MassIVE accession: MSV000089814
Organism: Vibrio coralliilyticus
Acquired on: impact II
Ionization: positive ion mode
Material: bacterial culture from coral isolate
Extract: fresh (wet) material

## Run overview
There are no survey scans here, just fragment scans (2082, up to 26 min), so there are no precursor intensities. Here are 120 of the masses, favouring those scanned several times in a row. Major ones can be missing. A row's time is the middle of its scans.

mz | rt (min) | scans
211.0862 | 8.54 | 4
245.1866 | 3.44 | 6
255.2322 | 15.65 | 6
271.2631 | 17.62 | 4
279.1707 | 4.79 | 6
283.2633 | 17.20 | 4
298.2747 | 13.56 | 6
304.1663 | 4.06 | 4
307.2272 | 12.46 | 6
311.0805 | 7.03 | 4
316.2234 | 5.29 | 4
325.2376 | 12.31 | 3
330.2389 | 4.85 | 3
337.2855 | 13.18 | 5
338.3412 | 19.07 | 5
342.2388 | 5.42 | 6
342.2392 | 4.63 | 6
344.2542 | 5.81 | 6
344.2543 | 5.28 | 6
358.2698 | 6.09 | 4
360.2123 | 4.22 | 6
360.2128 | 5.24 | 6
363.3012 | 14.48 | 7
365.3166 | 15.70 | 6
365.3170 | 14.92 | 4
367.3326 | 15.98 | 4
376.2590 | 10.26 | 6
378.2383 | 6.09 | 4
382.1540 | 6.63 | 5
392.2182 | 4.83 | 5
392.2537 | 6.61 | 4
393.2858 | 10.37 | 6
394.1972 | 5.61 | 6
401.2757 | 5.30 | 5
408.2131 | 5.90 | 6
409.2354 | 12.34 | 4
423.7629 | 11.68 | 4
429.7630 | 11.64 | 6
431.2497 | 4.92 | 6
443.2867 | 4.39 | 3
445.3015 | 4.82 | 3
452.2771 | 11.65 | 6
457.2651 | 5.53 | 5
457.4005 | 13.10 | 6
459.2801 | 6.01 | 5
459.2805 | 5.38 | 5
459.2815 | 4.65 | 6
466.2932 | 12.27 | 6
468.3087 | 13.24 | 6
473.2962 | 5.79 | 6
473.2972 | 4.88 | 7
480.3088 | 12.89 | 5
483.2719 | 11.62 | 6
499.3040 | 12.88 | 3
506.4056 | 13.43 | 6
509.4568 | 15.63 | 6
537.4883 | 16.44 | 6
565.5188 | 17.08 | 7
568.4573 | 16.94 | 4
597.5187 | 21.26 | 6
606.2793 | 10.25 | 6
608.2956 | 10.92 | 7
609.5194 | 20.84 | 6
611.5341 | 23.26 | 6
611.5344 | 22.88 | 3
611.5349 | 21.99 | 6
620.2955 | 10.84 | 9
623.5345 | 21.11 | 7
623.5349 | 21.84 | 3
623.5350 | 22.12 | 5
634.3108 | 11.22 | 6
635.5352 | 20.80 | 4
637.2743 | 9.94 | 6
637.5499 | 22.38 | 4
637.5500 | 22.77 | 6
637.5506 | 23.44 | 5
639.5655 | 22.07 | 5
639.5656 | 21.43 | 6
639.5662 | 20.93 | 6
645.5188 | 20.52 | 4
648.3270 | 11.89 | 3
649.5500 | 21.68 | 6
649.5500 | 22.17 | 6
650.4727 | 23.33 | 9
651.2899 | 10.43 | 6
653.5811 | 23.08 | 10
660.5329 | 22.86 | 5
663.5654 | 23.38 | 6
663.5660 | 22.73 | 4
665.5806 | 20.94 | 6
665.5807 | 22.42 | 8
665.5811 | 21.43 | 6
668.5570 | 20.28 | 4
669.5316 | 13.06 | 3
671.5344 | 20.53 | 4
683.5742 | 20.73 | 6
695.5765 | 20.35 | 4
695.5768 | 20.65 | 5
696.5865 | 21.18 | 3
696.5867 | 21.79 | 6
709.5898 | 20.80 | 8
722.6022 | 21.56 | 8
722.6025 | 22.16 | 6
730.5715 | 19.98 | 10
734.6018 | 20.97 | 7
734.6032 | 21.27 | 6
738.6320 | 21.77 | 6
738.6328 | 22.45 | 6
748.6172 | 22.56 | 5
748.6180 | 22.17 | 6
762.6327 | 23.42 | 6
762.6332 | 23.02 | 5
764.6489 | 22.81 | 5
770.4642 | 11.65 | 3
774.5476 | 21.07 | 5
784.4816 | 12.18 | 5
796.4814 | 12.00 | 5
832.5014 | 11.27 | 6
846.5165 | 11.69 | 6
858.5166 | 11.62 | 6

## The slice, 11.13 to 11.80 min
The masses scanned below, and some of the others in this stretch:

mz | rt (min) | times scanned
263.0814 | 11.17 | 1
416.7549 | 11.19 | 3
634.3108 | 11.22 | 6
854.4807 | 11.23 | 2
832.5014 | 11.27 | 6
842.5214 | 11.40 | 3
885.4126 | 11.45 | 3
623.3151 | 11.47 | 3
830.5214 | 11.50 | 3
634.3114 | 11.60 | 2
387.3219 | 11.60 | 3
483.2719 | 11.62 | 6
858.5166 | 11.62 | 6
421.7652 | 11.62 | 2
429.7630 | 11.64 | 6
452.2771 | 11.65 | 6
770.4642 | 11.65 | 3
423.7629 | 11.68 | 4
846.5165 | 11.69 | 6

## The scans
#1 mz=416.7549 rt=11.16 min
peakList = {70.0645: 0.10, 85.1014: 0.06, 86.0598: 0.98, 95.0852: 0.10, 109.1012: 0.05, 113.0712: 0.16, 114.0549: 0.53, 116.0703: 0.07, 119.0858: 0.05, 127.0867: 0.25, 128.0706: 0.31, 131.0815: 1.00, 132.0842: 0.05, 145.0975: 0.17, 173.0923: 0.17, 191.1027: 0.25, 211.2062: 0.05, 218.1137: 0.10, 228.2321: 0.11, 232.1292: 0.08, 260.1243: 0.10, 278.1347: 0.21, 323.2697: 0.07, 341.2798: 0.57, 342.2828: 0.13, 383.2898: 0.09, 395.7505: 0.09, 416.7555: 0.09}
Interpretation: By mass alone: 116.0703 C5H10NO2+, 114.0549 C5H8NO2+, 113.0712 C5H9N2O+, 109.1012 C8H13+, 95.0852 C7H11+, 86.0598 C4H8NO+, 85.1014 C6H13+, 70.0645 C4H8N+. No confident formula. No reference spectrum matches.

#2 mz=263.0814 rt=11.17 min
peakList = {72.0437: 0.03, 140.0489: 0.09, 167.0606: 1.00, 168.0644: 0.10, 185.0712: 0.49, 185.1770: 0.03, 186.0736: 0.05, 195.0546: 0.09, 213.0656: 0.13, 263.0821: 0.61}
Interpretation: [M+H]+ of C16H10N2O2; best candidate, uncertain: furan-2-yl(9H-pyrido[3,4-b]indol-1-yl)methanone, O=C(c1ccco1)c1nccc2c1[nH]c1ccccc12. Estimated probability 0.66.
Peak formulas, by exact mass:
- 140.0489: C10H6N+
- 167.0606: C11H7N2+ (C5H4O2 lost)
- 195.0546: C12H7N2O+ (C4H4O lost)
- 213.0656: C12H9N2O2+ (C4H2 lost)
- 263.0821: C16H11N2O2+ (precursor)
Possible structures for C16H10N2O2 [M+H]+ (probability):
- furan-2-yl(9H-pyrido[3,4-b]indol-1-yl)methanone, O=C(c1ccco1)c1nccc2c1[nH]c1ccccc12, p=0.66
- furan-2-yl(pyrrolo[1,2-a]quinoxalin-4-yl)methanone, O=C(c1ccco1)c1nc2ccccc2n2cccc12, p=0.03
- not listed, p=0.31

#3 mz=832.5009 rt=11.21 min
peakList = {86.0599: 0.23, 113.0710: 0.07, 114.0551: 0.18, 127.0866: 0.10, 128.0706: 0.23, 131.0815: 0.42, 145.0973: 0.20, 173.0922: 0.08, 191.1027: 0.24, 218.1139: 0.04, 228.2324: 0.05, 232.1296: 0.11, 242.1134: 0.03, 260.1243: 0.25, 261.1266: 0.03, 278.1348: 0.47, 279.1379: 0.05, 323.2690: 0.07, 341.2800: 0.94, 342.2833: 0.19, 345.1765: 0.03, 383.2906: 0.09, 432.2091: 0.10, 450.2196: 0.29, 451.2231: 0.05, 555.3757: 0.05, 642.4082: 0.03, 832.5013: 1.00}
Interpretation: [M+H]+ of C38H69N7O13; probably CCCCCCCCCCCCCC(=O)NC(CCCN(O)C(C)=O)C(=O)NC(CCCN(O)C(C)=O)C(=O)NC(CO)C(=O)NC(CCCN(O)C(C)=O)C(=O)O or a near isomer. Estimated probability 0.76. Class: Carboxylic acids and derivatives.
Peak formulas, by exact mass:
- 86.0599: C4H8NO+
- 113.0710: C5H9N2O+
- 114.0551: C5H8NO2+
- 127.0866: C6H11N2O+
- 128.0706: C6H10NO2+
- 131.0815: C5H11N2O2+
- 145.0973: C6H13N2O2+
- 173.0922: C7H13N2O3+
- 228.2324: C14H30NO+
- 323.2690: C19H35N2O2+
- 341.2800: C19H37N2O3+
- 832.5013: C38H70N7O13+ (precursor)

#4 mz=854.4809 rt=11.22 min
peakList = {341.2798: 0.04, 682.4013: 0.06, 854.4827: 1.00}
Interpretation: Elutes with scan 3, and together they fit one molecule, C38H69N7O13, as [M+H]+ there and [M+Na]+ here. [M+Na]+ of C38H69N7O13; a weak lead is CCCCCCCCCCCCCC(=O)NC(CCCN(O)C(C)=O)C(=O)NC(CCCN(O)C(C)=O)C(=O)NC(CO)C(=O)NC(CCCN(O)C(C)=O)C(=O)O or something close to it. Estimated probability 0.70. Class: Carboxylic acids and derivatives. Another ion of the same compound would help confirm this.

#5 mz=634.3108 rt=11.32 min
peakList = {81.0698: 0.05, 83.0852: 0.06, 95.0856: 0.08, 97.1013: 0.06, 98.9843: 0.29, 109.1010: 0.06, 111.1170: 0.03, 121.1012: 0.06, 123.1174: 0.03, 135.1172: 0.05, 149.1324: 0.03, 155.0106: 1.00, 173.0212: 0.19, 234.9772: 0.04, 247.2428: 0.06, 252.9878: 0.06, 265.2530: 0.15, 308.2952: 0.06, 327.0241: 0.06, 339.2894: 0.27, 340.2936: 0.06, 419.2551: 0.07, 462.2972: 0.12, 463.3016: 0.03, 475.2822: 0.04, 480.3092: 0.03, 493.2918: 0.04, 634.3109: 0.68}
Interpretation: By mass alone: 135.1172 C10H15+, 121.1012 C9H13+, 109.1010 C8H13+, 97.1013 C7H13+, 95.0856 C7H11+, 83.0852 C6H11+, 81.0698 C6H9+. No confident formula. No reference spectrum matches.

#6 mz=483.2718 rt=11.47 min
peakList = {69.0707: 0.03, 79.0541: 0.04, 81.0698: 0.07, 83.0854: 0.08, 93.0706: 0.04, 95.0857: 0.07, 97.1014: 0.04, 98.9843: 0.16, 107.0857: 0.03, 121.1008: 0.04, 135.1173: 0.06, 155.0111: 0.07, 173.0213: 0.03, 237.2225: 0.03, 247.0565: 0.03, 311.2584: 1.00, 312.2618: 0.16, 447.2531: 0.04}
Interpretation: Likely formula C22H43O9P ([M+H]+, ion C22H44O9P+). Estimated probability 0.97. Class: Glycerophospholipids.
Peak formulas, by exact mass:
- 81.0698: C6H9+
- 83.0854: C6H11+
- 95.0857: C7H11+
- 97.1014: C7H13+
- 98.9843: H4O4P+
- 135.1173: C10H15+
- 155.0111: C3H8O5P+
- 311.2584: C19H35O3+

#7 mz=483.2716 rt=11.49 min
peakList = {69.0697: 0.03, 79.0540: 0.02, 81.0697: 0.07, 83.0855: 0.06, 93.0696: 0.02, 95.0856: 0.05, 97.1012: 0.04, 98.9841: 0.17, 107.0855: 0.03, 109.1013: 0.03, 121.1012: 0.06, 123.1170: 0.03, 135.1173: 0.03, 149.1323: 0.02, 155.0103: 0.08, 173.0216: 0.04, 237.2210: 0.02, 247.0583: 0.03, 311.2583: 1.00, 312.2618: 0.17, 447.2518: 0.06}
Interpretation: Likely formula C22H43O9P ([M+H]+, ion C22H44O9P+). Estimated probability 0.97. Class: Glycerophospholipids.
Peak formulas, by exact mass:
- 81.0697: C6H9+
- 83.0855: C6H11+
- 95.0856: C7H11+
- 97.1012: C7H13+
- 98.9841: H4O4P+
- 121.1012: C9H13+
- 155.0103: C3H8O5P+
- 173.0216: C3H10O6P+
- 311.2583: C19H35O3+
- 447.2518: C22H40O7P+ (2 H2O lost)

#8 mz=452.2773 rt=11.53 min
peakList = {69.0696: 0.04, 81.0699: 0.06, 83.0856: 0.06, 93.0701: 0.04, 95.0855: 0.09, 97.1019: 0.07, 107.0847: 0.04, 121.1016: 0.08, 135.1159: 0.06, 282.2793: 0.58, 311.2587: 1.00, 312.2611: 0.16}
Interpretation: [M+H]+ of LPE 16:1, C21H42NO7P (rule-based lipid annotation). The chain is known only by its carbons and double bonds.
Peak formulas, by exact mass:
- 69.0696: C5H9+
- 81.0699: C6H9+
- 83.0856: C6H11+
- 93.0701: C7H9+
- 95.0855: C7H11+
- 97.1019: C7H13+
- 121.1016: C9H13+
- 135.1159: C10H15+
- 282.2793: C18H36NO+
- 311.2587: C19H35O3+

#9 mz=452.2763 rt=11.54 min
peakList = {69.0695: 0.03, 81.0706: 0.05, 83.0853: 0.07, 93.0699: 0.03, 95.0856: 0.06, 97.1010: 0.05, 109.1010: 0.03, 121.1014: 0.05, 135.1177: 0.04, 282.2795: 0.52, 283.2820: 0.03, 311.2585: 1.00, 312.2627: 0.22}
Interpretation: [M+H]+ of LPE 16:1, C21H42NO7P (rule-based lipid annotation).
Peak formulas, by exact mass:
- 81.0706: C6H9+
- 83.0853: C6H11+
- 95.0856: C7H11+
- 97.1010: C7H13+
- 121.1014: C9H13+
- 282.2795: C18H36NO+
- 311.2585: C19H35O3+

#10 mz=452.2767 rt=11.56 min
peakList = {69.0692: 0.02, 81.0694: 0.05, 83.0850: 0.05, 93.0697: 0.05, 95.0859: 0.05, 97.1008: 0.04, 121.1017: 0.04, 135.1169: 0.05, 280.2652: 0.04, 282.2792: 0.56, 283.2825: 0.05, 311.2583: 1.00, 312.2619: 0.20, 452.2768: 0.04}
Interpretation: LPE 16:1, C21H42NO7P, [M+H]+; lysophosphatidylethanolamine by its class-specific fragments.
Peak formulas, by exact mass:
- 81.0694: C6H9+
- 83.0850: C6H11+
- 93.0697: C7H9+
- 95.0859: C7H11+
- 97.1008: C7H13+
- 121.1017: C9H13+
- 135.1169: C10H15+
- 282.2792: C18H36NO+
- 311.2583: C19H35O3+
- 452.2768: C21H43NO7P+ (precursor)

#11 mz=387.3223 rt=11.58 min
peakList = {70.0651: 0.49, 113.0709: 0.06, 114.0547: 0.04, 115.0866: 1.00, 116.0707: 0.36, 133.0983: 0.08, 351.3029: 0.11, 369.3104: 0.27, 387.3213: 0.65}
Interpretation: Tentative: 3-hydroxyhexadecanoyl ornithine (C21H42N2O4, [M+H]+), CCCCCCCCCCCCCC(O)CC(=O)NC(CCCN)C(=O)O, or a close isomer. Chain isomers are possible.
Peak formulas, by exact mass:
- 70.0651: C4H8N+
- 113.0709: C5H9N2O+
- 114.0547: C5H8NO2+
- 115.0866: C5H11N2O+
- 116.0707: C5H10NO2+
- 133.0983: C5H13N2O2+
- 351.3029: C21H39N2O2+ (2 H2O lost)
- 369.3104: C21H41N2O3+ (H2O lost)
- 387.3213: C21H43N2O4+ (precursor)

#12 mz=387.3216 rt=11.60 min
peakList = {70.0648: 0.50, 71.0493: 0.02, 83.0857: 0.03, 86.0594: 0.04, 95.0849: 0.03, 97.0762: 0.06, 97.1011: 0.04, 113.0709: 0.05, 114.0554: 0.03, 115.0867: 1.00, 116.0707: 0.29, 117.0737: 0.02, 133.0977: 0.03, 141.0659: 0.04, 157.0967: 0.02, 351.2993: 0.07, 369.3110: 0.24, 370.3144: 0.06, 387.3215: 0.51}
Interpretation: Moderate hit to 3-hydroxyhexadecanoyl ornithine, C(CCCCCCCCC)CCCC(O)CC(=O)NC(CCCN)C(=O)O; C21H42N2O4 as [M+H]+. The formula is firmer than the structure. Alternative with the same formula: (3-hydroxypentadecanoyl)lysine.
Peak formulas, by exact mass:
- 70.0648: C4H8N+
- 83.0857: C6H11+
- 97.1011: C7H13+
- 113.0709: C5H9N2O+
- 114.0554: C5H8NO2+
- 115.0867: C5H11N2O+
- 116.0707: C5H10NO2+
- 133.0977: C5H13N2O2+
- 351.2993: C21H39N2O2+ (2 H2O lost)
- 369.3110: C21H41N2O3+ (H2O lost)
- 387.3215: C21H43N2O4+ (precursor)

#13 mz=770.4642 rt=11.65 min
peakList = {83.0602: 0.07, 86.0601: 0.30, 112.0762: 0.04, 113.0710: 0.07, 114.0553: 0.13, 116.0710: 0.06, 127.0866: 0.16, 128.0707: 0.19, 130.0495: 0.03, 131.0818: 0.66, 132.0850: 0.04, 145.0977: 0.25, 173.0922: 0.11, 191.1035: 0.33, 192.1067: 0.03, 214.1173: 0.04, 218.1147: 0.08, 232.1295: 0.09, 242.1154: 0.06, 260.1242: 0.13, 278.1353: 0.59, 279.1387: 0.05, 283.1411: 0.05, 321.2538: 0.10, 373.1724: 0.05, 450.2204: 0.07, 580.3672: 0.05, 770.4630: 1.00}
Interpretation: By mass alone: 116.0710 C5H10NO2+, 114.0553 C5H8NO2+, 113.0710 C5H9N2O+, 112.0762 C6H10NO+, 86.0601 C4H8NO+, 83.0602 C4H7N2+. No confident formula. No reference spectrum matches.

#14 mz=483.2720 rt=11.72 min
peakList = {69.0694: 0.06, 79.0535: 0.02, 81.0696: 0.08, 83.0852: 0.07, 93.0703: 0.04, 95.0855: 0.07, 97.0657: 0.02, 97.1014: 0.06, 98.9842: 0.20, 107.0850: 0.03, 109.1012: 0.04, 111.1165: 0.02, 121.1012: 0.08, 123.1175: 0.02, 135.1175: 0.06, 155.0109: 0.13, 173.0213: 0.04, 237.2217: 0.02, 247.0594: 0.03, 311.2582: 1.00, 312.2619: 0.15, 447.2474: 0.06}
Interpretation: Likely formula C22H43O9P ([M+H]+, ion C22H44O9P+). Estimated probability 0.97. Class: Glycerophospholipids.
Peak formulas, by exact mass:
- 69.0694: C5H9+
- 81.0696: C6H9+
- 83.0852: C6H11+
- 93.0703: C7H9+
- 95.0855: C7H11+
- 97.1014: C7H13+
- 98.9842: H4O4P+
- 109.1012: C8H13+
- 121.1012: C9H13+
- 135.1175: C10H15+
- 155.0109: C3H8O5P+
- 173.0213: C3H10O6P+
- 311.2582: C19H35O3+

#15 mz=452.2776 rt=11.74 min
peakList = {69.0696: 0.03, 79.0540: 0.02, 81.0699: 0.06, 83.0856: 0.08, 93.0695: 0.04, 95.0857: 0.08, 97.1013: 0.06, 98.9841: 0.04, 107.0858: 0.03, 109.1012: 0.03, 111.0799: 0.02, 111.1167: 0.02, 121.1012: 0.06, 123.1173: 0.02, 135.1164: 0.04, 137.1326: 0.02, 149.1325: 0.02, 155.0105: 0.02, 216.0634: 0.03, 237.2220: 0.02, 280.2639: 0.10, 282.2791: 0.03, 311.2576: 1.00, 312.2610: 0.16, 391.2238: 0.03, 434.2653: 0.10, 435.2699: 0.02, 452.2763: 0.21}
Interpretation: Fragments are those of a lysophosphatidylethanolamine. Mass fits LPE 16:1, C21H42NO7P, as [M+H]+.
Peak formulas, by exact mass:
- 81.0699: C6H9+
- 83.0856: C6H11+
- 95.0857: C7H11+
- 97.1013: C7H13+
- 121.1012: C9H13+
- 135.1164: C10H15+
- 280.2639: C18H34NO+
- 311.2576: C19H35O3+
- 434.2653: C21H41NO6P+ (H2O lost)
- 452.2763: C21H43NO7P+ (precursor)

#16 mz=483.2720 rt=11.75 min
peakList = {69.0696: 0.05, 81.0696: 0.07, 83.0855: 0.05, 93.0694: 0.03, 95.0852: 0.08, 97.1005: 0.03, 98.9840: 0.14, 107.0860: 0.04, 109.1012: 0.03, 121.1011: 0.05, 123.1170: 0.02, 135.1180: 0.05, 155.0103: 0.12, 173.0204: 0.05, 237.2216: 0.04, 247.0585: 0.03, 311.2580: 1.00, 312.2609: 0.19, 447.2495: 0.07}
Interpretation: Likely formula C22H43O9P ([M+H]+, ion C22H44O9P+). Estimated probability 0.97. Class: Glycerophospholipids.
Peak formulas, by exact mass:
- 69.0696: C5H9+
- 81.0696: C6H9+
- 83.0855: C6H11+
- 95.0852: C7H11+
- 98.9840: H4O4P+
- 121.1011: C9H13+
- 135.1180: C10H15+
- 155.0103: C3H8O5P+
- 173.0204: C3H10O6P+
- 311.2580: C19H35O3+
- 447.2495: C22H40O7P+ (2 H2O lost)

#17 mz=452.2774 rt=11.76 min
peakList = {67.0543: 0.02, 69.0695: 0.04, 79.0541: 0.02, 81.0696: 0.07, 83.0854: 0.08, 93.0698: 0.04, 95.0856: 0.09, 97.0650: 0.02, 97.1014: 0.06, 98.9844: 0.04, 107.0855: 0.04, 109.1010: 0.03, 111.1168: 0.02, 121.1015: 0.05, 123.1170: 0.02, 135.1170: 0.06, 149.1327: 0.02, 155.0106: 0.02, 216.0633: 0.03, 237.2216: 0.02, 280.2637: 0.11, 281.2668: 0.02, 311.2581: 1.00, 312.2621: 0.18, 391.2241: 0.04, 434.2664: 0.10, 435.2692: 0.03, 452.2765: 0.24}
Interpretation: Fragments are those of a lysophosphatidylethanolamine. Mass fits LPE 16:1, C21H42NO7P, as [M+H]+.
Peak formulas, by exact mass:
- 69.0695: C5H9+
- 81.0696: C6H9+
- 83.0854: C6H11+
- 95.0856: C7H11+
- 97.1014: C7H13+
- 98.9844: H4O4P+
- 121.1015: C9H13+
- 135.1170: C10H15+
- 280.2637: C18H34NO+
- 311.2581: C19H35O3+
- 434.2664: C21H41NO6P+ (H2O lost)
- 452.2765: C21H43NO7P+ (precursor)

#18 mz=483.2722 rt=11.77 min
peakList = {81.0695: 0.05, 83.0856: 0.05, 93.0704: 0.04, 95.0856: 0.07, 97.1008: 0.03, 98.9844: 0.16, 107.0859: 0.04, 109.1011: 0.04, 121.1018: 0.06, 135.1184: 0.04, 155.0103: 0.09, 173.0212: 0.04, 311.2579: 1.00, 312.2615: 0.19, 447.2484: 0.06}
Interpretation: Likely formula C22H43O9P ([M+H]+, ion C22H44O9P+). Estimated probability 0.97. Class: Glycerophospholipids.
Peak formulas, by exact mass:
- 81.0695: C6H9+
- 83.0856: C6H11+
- 93.0704: C7H9+
- 95.0856: C7H11+
- 98.9844: H4O4P+
- 107.0859: C8H11+
- 109.1011: C8H13+
- 121.1018: C9H13+
- 155.0103: C3H8O5P+
- 311.2579: C19H35O3+
- 447.2484: C22H40O7P+ (2 H2O lost)

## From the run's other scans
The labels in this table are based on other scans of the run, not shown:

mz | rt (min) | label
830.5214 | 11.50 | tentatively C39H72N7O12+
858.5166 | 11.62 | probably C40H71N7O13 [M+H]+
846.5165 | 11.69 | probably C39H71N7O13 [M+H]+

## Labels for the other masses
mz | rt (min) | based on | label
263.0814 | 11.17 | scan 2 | tentatively furan-2-yl(9H-pyrido[3,4-b]indol-1-yl)methanone, C16H10N2O2 [M+H]+
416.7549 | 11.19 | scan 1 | unknown
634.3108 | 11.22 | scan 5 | unknown
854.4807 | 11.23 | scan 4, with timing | probably [M+Na]+ of the molecule that gives 832.5014 (C38H69N7O13)
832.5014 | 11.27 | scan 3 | likely CCCCCCCCCCCCCC(=O)NC(CCCN(O)C(C)=O)C(=O)NC(CCCN(O)C(C)=O)C(=O)NC(CO)C(=O)NC(CCCN(O)C(C)=O)C(=O)O or an isomer, C38H69N7O13 [M+H]+
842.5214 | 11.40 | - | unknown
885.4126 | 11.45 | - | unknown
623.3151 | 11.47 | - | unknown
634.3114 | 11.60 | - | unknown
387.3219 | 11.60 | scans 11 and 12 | tentatively 3-hydroxyhexadecanoyl ornithine or an isomer, C21H42N2O4 [M+H]+
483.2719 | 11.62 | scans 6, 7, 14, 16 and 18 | probably C22H43O9P [M+H]+
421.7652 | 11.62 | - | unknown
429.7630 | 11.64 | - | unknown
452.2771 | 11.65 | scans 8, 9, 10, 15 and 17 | LPE 16:1, C21H42NO7P [M+H]+
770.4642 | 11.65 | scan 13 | unknown
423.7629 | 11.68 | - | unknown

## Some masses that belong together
- At 11.27 min, 2 masses probably come from one molecule, likely CCCCCCCCCCCCCC(=O)NC(CCCN(O)C(C)=O)C(=O)NC(CCCN(O)C(C)=O)C(=O)NC(CO)C(=O)NC(CCCN(O)C(C)=O)C(=O)O or an isomer (C38H69N7O13): 832.5014 [M+H]+ and 854.4807 [M+Na]+.